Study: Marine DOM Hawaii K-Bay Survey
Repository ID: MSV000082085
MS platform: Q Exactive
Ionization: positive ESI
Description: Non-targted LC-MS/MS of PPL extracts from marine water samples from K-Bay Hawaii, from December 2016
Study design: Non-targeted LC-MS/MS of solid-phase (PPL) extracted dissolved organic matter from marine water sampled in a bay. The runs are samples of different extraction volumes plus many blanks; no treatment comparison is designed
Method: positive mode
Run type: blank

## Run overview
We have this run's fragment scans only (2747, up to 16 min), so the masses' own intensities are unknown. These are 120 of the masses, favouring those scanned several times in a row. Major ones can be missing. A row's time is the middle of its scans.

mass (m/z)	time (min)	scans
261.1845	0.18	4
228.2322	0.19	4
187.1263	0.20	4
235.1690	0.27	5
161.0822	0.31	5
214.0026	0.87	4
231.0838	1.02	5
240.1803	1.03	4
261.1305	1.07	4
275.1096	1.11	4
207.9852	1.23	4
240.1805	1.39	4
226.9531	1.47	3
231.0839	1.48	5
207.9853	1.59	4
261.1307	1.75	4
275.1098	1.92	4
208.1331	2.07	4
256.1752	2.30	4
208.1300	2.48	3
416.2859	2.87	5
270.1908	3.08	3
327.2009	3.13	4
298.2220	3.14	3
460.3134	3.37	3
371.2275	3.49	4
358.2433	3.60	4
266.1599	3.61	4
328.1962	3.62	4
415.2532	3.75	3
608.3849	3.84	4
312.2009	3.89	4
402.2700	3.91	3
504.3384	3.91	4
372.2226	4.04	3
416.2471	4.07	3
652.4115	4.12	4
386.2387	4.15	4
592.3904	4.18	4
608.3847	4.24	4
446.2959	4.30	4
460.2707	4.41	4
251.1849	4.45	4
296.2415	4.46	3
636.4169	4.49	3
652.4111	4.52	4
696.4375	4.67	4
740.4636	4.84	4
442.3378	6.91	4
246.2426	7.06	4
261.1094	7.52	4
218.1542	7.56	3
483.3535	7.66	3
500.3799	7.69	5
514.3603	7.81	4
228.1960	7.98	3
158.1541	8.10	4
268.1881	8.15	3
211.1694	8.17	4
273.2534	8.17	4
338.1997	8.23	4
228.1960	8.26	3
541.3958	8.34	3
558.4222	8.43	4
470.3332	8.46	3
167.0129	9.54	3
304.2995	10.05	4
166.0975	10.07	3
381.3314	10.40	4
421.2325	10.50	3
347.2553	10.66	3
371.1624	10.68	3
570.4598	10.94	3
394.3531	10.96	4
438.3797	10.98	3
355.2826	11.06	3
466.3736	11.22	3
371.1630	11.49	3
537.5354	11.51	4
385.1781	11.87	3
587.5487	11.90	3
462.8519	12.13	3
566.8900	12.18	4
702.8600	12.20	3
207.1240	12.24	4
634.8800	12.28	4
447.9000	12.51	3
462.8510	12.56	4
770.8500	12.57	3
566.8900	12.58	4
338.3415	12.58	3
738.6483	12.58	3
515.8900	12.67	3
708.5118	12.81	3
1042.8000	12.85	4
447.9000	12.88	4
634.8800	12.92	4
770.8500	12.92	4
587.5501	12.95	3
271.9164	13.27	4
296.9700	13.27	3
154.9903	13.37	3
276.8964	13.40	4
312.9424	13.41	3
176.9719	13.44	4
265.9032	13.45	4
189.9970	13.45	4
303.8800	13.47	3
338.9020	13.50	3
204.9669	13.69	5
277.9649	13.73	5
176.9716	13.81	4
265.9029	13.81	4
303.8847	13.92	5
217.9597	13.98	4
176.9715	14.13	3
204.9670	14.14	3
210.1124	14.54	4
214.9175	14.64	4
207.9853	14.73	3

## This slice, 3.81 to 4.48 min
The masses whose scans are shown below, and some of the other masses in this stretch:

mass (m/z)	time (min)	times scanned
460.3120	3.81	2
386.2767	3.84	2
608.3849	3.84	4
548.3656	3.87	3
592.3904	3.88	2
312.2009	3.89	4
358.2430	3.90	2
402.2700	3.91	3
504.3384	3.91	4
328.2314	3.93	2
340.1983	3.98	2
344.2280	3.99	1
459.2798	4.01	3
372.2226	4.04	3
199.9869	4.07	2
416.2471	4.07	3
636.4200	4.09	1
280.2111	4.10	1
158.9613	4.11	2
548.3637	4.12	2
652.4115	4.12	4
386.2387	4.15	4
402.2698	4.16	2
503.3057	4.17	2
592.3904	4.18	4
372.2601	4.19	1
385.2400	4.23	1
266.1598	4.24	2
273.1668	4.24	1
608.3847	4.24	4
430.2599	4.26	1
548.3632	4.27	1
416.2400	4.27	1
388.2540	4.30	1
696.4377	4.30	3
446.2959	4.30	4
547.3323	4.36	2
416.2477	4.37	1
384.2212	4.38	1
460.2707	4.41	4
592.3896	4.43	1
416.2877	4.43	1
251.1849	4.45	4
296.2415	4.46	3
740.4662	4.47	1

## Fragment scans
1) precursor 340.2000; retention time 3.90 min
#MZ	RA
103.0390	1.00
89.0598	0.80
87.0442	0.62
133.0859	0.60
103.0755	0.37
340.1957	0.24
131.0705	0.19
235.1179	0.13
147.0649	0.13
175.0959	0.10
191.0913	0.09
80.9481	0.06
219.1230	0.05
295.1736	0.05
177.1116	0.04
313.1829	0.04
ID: Fragments with one fitting formula: 133.0859 C6H13O3+, 131.0705 C6H11O3+, 103.0755 C5H11O2+, 103.0390 C4H7O3+, 89.0598 C4H9O2+, 87.0442 C4H7O2+. Formula: undetermined. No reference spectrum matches.

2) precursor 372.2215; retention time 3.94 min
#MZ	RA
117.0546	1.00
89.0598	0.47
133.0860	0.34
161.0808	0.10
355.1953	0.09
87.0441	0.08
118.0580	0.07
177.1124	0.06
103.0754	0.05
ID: Likely COC(=O)COCCOCCOCCOCCOCCOCCO (C15H30O9, [M+NH4]+). Estimated probability 0.73. Class: Carboxylic acids and derivatives.
Annotated peaks: 87.0441 C4H7O2+; 89.0598 C4H9O2+ from *CCOCCO; 103.0754 C5H11O2+; 117.0546 C5H9O3+; 133.0860 C6H13O3+ from *CCOCCOCCO; 161.0808 C7H13O4+; 177.1124 C8H17O4+ from *CCOCCOCCOCCO; 355.1953 C15H31O9+ (NH3 lost)
Possible structures for C15H30O9 [M+NH4]+ (probability): COC(=O)COCCOCCOCCOCCOCCOCCO 73%; O=C(O)CCOCCOCCOCCOCCOCCOCCO 5%; none of these 22%

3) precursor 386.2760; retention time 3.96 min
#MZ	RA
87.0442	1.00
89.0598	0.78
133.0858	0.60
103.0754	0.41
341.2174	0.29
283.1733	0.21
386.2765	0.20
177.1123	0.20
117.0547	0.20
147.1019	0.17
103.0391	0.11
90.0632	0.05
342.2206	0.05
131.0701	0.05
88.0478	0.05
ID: Tentative composition C17H40NO8+. Estimated probability 0.57.
Annotated peaks: 87.0442 C4H7O2+; 89.0598 C4H9O2+; 103.0391 C4H7O3+; 103.0754 C5H11O2+; 117.0547 C5H9O3+; 131.0701 C6H11O3+; 133.0858 C6H13O3+; 147.1019 C7H15O3+; 177.1123 C8H17O4+; 341.2174 C15H33O8+ (C2H7N lost); 386.2765 precursor

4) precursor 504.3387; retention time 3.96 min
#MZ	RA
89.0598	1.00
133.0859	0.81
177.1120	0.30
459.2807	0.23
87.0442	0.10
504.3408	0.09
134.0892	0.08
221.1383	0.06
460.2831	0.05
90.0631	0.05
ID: Tentatively CCOCCOCCOCCOCCOCCOCCOCCOCCOCCOCCO (C22H46O11, [M+NH4]+). Estimated probability 0.64.
Annotated peaks: 87.0442 C4H7O2+; 89.0598 C4H9O2+; 133.0859 C6H13O3+; 177.1120 C8H17O4+; 221.1383 C10H21O5+; 459.2807 C20H43O11+ (C2H7N lost); 504.3408 precursor
Possible structures for C22H46O11 [M+NH4]+ (probability): CCOCCOCCOCCOCCOCCOCCOCCOCCOCCOCCO 64%; OCCOCCOCCOCCOCCCCOCCOCCOCCOCCOCCO 3%; none of these 33%

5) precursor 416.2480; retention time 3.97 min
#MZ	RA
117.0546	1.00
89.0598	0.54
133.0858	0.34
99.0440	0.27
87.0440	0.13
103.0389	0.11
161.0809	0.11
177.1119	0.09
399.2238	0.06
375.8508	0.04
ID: Tentatively COC(=O)COCCOCCOCCOCCOCCOCCOCCO (C17H34O10, [M+NH4]+). Estimated probability 0.69. Class: Carboxylic acids and derivatives.
Annotated peaks: 87.0440 C4H7O2+; 89.0598 C4H9O2+; 99.0440 C5H7O2+; 103.0389 C4H7O3+; 117.0546 C5H9O3+; 133.0858 C6H13O3+; 161.0809 C7H13O4+; 177.1119 C8H17O4+; 399.2238 C17H35O10+ (NH3 lost)
Possible structures for C17H34O10 [M+NH4]+ (probability): COC(=O)COCCOCCOCCOCCOCCOCCOCCO 69%; O=C(O)CCOCCOCCOCCOCCOCCOCCOCCO 4%; none of these 27%

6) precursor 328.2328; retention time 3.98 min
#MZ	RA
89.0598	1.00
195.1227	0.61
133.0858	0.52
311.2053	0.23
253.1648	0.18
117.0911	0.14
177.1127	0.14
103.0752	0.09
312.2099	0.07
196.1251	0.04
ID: Likely formula C14H30O7 ([M+NH4]+, ion C14H34NO7+). Estimated probability 0.96. Class: Organooxygen compounds.
Annotated peaks: 89.0598 C4H9O2+; 103.0752 C5H11O2+; 117.0911 C6H13O2+; 133.0858 C6H13O3+; 177.1127 C8H17O4+; 195.1227 C8H19O5+ (C6H15NO2 lost); 253.1648 C11H25O6+ (C3H9NO lost); 311.2053 C14H31O7+ (NH3 lost)
Possible structures for C14H30O7 [M+NH4]+ (probability): OCCCOCCOCCOCCOCCOCCCO 10%; OCCCOCCCOCCOCCOCCOCCO (in silico) 5%; CC(O)COC(C)COCCOCCOCCOCCO (in silico) 4%; none of these 81%

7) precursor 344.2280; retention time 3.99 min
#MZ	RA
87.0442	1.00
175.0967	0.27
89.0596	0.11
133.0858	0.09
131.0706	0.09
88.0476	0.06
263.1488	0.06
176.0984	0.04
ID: Likely heptaethylene glycol, OCCOCCOCCOCCOCCOCCOCCO (C14H30O8, [M+NH4]+). Estimated probability 0.83.
Annotated peaks: 87.0442 C4H7O2+; 89.0596 C4H9O2+ from *CCOCCO; 131.0706 C6H11O3+; 133.0858 C6H13O3+ from *CCOCCOCCO; 175.0967 C8H15O4+; 263.1488 C12H23O6+
Possible structures for C14H30O8 [M+NH4]+ (probability): heptaethylene glycol, OCCOCCOCCOCCOCCOCCOCCO 83%; none of these 17%

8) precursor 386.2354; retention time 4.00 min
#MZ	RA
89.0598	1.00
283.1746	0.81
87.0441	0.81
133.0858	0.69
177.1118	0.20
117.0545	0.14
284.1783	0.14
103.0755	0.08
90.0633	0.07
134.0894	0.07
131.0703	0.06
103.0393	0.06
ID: Fragments with one fitting formula: 133.0858 C6H13O3+, 131.0703 C6H11O3+, 117.0545 C5H9O3+, 103.0755 C5H11O2+, 103.0393 C4H7O3+, 89.0598 C4H9O2+, 87.0441 C4H7O2+. Formula: undetermined. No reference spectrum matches.

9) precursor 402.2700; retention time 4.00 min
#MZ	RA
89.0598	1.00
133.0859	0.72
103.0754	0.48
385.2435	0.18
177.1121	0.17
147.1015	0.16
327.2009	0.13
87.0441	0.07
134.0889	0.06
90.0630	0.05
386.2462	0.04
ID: Likely COCCOCCOCCOCCOCCOCCOCCOCCO (C17H36O9, [M+NH4]+). Estimated probability 0.76.
Annotated peaks: 87.0441 C4H7O2+; 89.0598 C4H9O2+; 103.0754 C5H11O2+ from *CCOCCOC; 133.0859 C6H13O3+; 147.1015 C7H15O3+ from *CCOCCOCCOC; 177.1121 C8H17O4+; 327.2009 C14H31O8+ from *OCCOCCOCCOCCOCCOCCOCCO; 385.2435 C17H37O9+ (NH3 lost)
Possible structures for C17H36O9 [M+NH4]+ (probability): COCCOCCOCCOCCOCCOCCOCCOCCO 76%; none of these 24%

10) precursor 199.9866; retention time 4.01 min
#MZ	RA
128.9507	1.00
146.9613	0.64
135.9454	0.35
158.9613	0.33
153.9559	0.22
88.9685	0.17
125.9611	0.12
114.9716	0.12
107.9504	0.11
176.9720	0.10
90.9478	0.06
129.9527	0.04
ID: Likely inorganic or metal-containing ion. Estimated probability 0.80.

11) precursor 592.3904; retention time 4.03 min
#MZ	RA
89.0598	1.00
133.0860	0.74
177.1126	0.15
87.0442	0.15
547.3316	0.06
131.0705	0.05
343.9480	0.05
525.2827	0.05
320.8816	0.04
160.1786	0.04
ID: Likely formula C26H54O13 ([M+NH4]+, ion C26H58NO13+). Estimated probability 0.76.
Annotated peaks: 87.0442 C4H7O2+; 89.0598 C4H9O2+; 131.0705 C6H11O3+; 133.0860 C6H13O3+; 177.1126 C8H17O4+; 547.3316 C24H51O13+ (C2H7N lost)
Possible structures for C26H54O13 [M+NH4]+ (probability): CCOCCOCCOCCOCCOCCOCCOCCOCCOCCOCCOCCOCCO 43%; OCCOCCOCCOCCOCCOCCCCOCCOCCOCCOCCOCCOCCO 5%; none of these 52%

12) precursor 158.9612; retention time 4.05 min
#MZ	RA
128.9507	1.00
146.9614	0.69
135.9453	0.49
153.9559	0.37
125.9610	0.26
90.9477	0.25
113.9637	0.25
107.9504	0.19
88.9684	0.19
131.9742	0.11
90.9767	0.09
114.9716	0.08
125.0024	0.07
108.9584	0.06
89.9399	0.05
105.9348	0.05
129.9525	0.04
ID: Likely inorganic or metal-containing ion. Estimated probability 0.80.

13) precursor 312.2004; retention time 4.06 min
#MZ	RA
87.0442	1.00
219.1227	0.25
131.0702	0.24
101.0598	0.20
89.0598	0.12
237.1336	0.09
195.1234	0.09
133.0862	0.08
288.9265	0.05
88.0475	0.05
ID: Likely formula C13H26O7 ([M+NH4]+, ion C13H30NO7+). Estimated probability 0.87.
Annotated peaks: 87.0442 C4H7O2+; 89.0598 C4H9O2+; 101.0598 C5H9O2+; 131.0702 C6H11O3+; 133.0862 C6H13O3+ (C7H17NO4 lost); 195.1234 C8H19O5+ (C5H11NO2 lost); 219.1227 C10H19O5+; 237.1336 C10H21O6+ (C3H9NO lost)

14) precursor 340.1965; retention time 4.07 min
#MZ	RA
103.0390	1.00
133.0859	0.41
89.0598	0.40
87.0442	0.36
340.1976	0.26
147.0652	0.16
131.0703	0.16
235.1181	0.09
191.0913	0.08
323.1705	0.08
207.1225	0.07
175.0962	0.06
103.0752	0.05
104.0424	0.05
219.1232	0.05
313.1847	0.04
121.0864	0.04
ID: Tentatively 1,4,7,10,13,16,19-heptaoxacyclohenicosan-2-one, O=C1COCCOCCOCCOCCOCCOCCO1 (C14H26O8, [M+NH4]+). Estimated probability 0.64.
Annotated peaks: 87.0442 C4H7O2+; 89.0598 C4H9O2+; 103.0390 C4H7O3+; 103.0752 C5H11O2+; 121.0864 C5H13O3+; 131.0703 C6H11O3+; 133.0859 C6H13O3+; 147.0652 C6H11O4+ (C8H19NO4 lost); 175.0962 C8H15O4+ (C6H15NO4 lost); 191.0913 C8H15O5+ (C6H15NO3 lost); 207.1225 C9H19O5+ (C5H11NO3 lost); 219.1232 C10H19O5+ (C4H11NO3 lost); 235.1181 C10H19O6+ (C4H11NO2 lost); 313.1847 C13H29O8+ (HCN lost); 323.1705 C14H27O8+ (NH3 lost); 340.1976 precursor
Possible structures for C14H26O8 [M+NH4]+ (probability): 1,4,7,10,13,16,19-heptaoxacyclohenicosan-2-one, O=C1COCCOCCOCCOCCOCCOCCO1 64%; none of these 36%

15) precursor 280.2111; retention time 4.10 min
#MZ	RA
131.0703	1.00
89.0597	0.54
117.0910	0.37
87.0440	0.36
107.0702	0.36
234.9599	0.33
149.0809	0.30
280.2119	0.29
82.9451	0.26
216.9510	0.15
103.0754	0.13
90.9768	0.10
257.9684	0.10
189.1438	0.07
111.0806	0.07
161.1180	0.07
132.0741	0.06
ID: Fragments with one fitting formula: 161.1180 C8H17O3+, 117.0910 C6H13O2+, 107.0702 C4H11O3+, 103.0754 C5H11O2+, 89.0597 C4H9O2+. Ranked ion formulas (unconfirmed): C13H30NO5+ 0.45. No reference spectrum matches.

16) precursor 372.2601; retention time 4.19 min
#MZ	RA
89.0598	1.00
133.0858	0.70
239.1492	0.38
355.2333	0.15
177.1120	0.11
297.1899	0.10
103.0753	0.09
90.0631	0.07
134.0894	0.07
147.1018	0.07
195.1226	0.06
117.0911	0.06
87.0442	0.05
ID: Likely formula C16H34O8 ([M+NH4]+, ion C16H38NO8+). Estimated probability 0.98.
Annotated peaks: 87.0442 C4H7O2+; 89.0598 C4H9O2+; 103.0753 C5H11O2+; 117.0911 C6H13O2+; 133.0858 C6H13O3+; 147.1018 C7H15O3+; 177.1120 C8H17O4+; 195.1226 C8H19O5+ (C8H19NO3 lost); 239.1492 C10H23O6+ (C6H15NO2 lost); 297.1899 C13H29O7+ (C3H9NO lost); 355.2333 C16H35O8+ (NH3 lost)
Possible structures for C16H34O8 [M+NH4]+ (probability): CC(CO)OCC(C)OCCOCCOCCOCCOCCO (in silico) 10%; CC(O)COC(C)COCCOCCOCCOCCOCCO (in silico) 6%; none of these 84%

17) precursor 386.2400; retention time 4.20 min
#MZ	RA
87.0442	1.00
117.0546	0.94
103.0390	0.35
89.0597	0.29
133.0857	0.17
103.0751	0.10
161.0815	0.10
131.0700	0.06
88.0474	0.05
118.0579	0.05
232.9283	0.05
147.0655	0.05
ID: Likely formula C16H32O9 ([M+NH4]+, ion C16H36NO9+). Estimated probability 0.97.
Annotated peaks: 87.0442 C4H7O2+; 89.0597 C4H9O2+; 103.0390 C4H7O3+; 103.0751 C5H11O2+; 117.0546 C5H9O3+; 131.0700 C6H11O3+; 133.0857 C6H13O3+; 147.0655 C6H11O4+; 161.0815 C7H13O4+
Possible structures for C16H32O9 [M+NH4]+ (probability): COC(=O)CCOCCOCCOCCOCCOCCOCCO 18%; COCCOCCOCCOCCOCCOCCOCC(=O)OC 4%; COCCOCCOCCOCCOCCOCCOCCC(=O)O 3%; none of these 75%

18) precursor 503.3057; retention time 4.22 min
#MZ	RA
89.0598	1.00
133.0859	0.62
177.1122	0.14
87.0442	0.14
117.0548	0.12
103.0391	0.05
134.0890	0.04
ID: [M+H]+, C22H46O12, OCCOCCOCCOCCOCCOCCOCCOCCOCCOCCOCCO, undecaethylene glycol [level 2].
Annotated peaks: 87.0442 C4H7O2+; 89.0598 C4H9O2+ from *CCOCCO; 133.0859 C6H13O3+ from *CCOCCOCCO; 177.1122 C8H17O4+ from *CCOCCOCCOCCO

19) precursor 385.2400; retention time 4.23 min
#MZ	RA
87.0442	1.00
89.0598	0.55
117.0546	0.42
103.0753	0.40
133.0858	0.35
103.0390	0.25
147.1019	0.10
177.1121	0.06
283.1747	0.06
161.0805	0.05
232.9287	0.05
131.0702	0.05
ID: Fragments with one fitting formula: 147.1019 C7H15O3+, 133.0858 C6H13O3+, 117.0546 C5H9O3+, 103.0753 C5H11O2+, 103.0390 C4H7O3+, 89.0598 C4H9O2+, 87.0442 C4H7O2+. Formula: undetermined. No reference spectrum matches.

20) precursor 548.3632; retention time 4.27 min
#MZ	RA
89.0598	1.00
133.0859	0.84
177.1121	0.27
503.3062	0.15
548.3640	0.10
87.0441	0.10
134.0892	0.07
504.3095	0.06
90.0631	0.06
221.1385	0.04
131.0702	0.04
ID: Likely formula C24H50O12 ([M+NH4]+, ion C24H54NO12+). Estimated probability 0.94.
Annotated peaks: 87.0441 C4H7O2+; 89.0598 C4H9O2+; 131.0702 C6H11O3+; 133.0859 C6H13O3+; 177.1121 C8H17O4+; 221.1385 C10H21O5+; 503.3062 C22H47O12+ (C2H7N lost); 548.3640 precursor
Possible structures for C24H50O12 [M+NH4]+ (probability): CCOCCOCCOCCOCCOCCOCCOCCOCCOCCOCCOCCO (in silico) 13%; none of these 87%

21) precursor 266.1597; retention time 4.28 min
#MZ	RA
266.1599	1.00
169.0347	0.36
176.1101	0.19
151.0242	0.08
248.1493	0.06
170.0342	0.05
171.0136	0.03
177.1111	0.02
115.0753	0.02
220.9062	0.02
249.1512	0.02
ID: Tentative composition C11H24NO6+. Another ion of the same compound would help confirm this.

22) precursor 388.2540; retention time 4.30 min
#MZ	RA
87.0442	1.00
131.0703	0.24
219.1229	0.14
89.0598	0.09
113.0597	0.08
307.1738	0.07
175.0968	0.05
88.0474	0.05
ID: Tentatively Octaethylene glycol, OCCOCCOCCOCCOCCOCCOCCOCCO (C16H34O9, [M+NH4]+). Estimated probability 0.66.
Annotated peaks: 87.0442 C4H7O2+; 89.0598 C4H9O2+; 113.0597 C6H9O2+; 131.0703 C6H11O3+; 175.0968 C8H15O4+; 307.1738 C14H27O7+
Possible structures for C16H34O9 [M+NH4]+ (probability): Octaethylene glycol, OCCOCCOCCOCCOCCOCCOCCOCCO 66%; none of these 34%

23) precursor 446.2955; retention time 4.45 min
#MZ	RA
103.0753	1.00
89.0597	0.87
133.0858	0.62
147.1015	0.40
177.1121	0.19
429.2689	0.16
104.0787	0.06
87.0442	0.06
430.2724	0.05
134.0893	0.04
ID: Likely nonaethylene glycol monomethyl ether, COCCOCCOCCOCCOCCOCCOCCOCCOCCO (C19H40O10, [M+NH4]+). Estimated probability 0.73. Class: Organooxygen compounds.
Annotated peaks: 87.0442 C4H7O2+; 89.0597 C4H9O2+; 103.0753 C5H11O2+ from *CCOCCOC; 133.0858 C6H13O3+; 147.1015 C7H15O3+ from *CCOCCOCCOC; 177.1121 C8H17O4+; 429.2689 C19H41O10+ (NH3 lost)
Possible structures for C19H40O10 [M+NH4]+ (probability): nonaethylene glycol monomethyl ether, COCCOCCOCCOCCOCCOCCOCCOCCOCCO 73%; none of these 27%

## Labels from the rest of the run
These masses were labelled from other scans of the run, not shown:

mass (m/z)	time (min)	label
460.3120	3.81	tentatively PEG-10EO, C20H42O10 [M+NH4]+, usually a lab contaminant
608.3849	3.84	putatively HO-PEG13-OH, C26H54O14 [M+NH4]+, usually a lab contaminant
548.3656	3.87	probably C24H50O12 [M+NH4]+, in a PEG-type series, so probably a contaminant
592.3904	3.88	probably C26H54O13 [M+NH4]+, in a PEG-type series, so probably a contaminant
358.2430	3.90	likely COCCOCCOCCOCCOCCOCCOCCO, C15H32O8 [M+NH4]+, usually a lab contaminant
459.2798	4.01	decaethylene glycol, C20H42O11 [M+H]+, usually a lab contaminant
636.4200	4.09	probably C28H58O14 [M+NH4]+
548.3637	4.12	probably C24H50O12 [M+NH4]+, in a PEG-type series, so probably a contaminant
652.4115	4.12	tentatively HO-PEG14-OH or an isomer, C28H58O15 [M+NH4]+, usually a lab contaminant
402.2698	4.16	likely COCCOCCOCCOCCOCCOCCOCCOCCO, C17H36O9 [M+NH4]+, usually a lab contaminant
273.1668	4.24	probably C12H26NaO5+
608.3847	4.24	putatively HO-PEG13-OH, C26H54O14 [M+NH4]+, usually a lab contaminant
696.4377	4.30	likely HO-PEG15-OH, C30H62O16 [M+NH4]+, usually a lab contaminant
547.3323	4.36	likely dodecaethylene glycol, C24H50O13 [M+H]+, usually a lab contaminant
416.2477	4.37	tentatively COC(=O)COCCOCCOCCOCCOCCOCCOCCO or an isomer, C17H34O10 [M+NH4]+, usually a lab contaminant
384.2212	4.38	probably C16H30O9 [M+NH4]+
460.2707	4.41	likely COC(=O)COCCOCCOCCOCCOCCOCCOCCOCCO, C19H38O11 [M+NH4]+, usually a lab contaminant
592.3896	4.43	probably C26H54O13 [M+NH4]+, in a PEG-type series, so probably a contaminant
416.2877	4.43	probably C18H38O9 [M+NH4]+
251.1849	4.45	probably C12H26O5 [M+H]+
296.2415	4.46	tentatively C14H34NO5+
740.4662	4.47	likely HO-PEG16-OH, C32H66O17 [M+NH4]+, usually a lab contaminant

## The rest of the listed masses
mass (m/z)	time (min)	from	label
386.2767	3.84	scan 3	tentatively C17H40NO8+
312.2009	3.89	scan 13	probably C13H26O7 [M+NH4]+
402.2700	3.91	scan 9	likely COCCOCCOCCOCCOCCOCCOCCOCCO, C17H36O9 [M+NH4]+, usually a lab contaminant
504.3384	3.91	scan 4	tentatively CCOCCOCCOCCOCCOCCOCCOCCOCCOCCOCCO, C22H46O11 [M+NH4]+, usually a lab contaminant
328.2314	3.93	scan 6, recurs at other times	probably C14H30O7 [M+NH4]+ (perhaps background, or a peak's tail)
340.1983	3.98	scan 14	tentatively 1,4,7,10,13,16,19-heptaoxacyclohenicosan-2-one, C14H26O8 [M+NH4]+, usually a lab contaminant
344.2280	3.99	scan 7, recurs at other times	likely heptaethylene glycol, C14H30O8 [M+NH4]+, usually a lab contaminant (perhaps background, or a peak's tail)
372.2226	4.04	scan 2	likely COC(=O)COCCOCCOCCOCCOCCOCCO, C15H30O9 [M+NH4]+, usually a lab contaminant
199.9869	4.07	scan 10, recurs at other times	probably an inorganic or metal-containing ion (perhaps background, or a peak's tail)
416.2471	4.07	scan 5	tentatively COC(=O)COCCOCCOCCOCCOCCOCCOCCO, C17H34O10 [M+NH4]+, usually a lab contaminant
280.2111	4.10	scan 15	unassigned
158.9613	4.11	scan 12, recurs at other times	probably an inorganic or metal-containing ion (perhaps background, or a peak's tail)
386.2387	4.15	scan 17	probably C16H32O9 [M+NH4]+, in a PEG-type series, so probably a contaminant
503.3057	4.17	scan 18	putatively undecaethylene glycol, C22H46O12 [M+H]+, usually a lab contaminant
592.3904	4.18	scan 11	probably C26H54O13 [M+NH4]+, in a PEG-type series, so probably a contaminant
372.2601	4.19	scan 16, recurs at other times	probably C16H34O8 [M+NH4]+ (perhaps background, or a peak's tail)
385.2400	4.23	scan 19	unassigned
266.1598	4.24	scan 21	tentatively C11H24NO6+
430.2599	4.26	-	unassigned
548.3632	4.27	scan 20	probably C24H50O12 [M+NH4]+, in a PEG-type series, so probably a contaminant
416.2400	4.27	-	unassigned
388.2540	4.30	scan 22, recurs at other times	tentatively Octaethylene glycol, C16H34O9 [M+NH4]+, usually a lab contaminant (perhaps background, or a peak's tail)
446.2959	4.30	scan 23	likely nonaethylene glycol monomethyl ether, C19H40O10 [M+NH4]+, usually a lab contaminant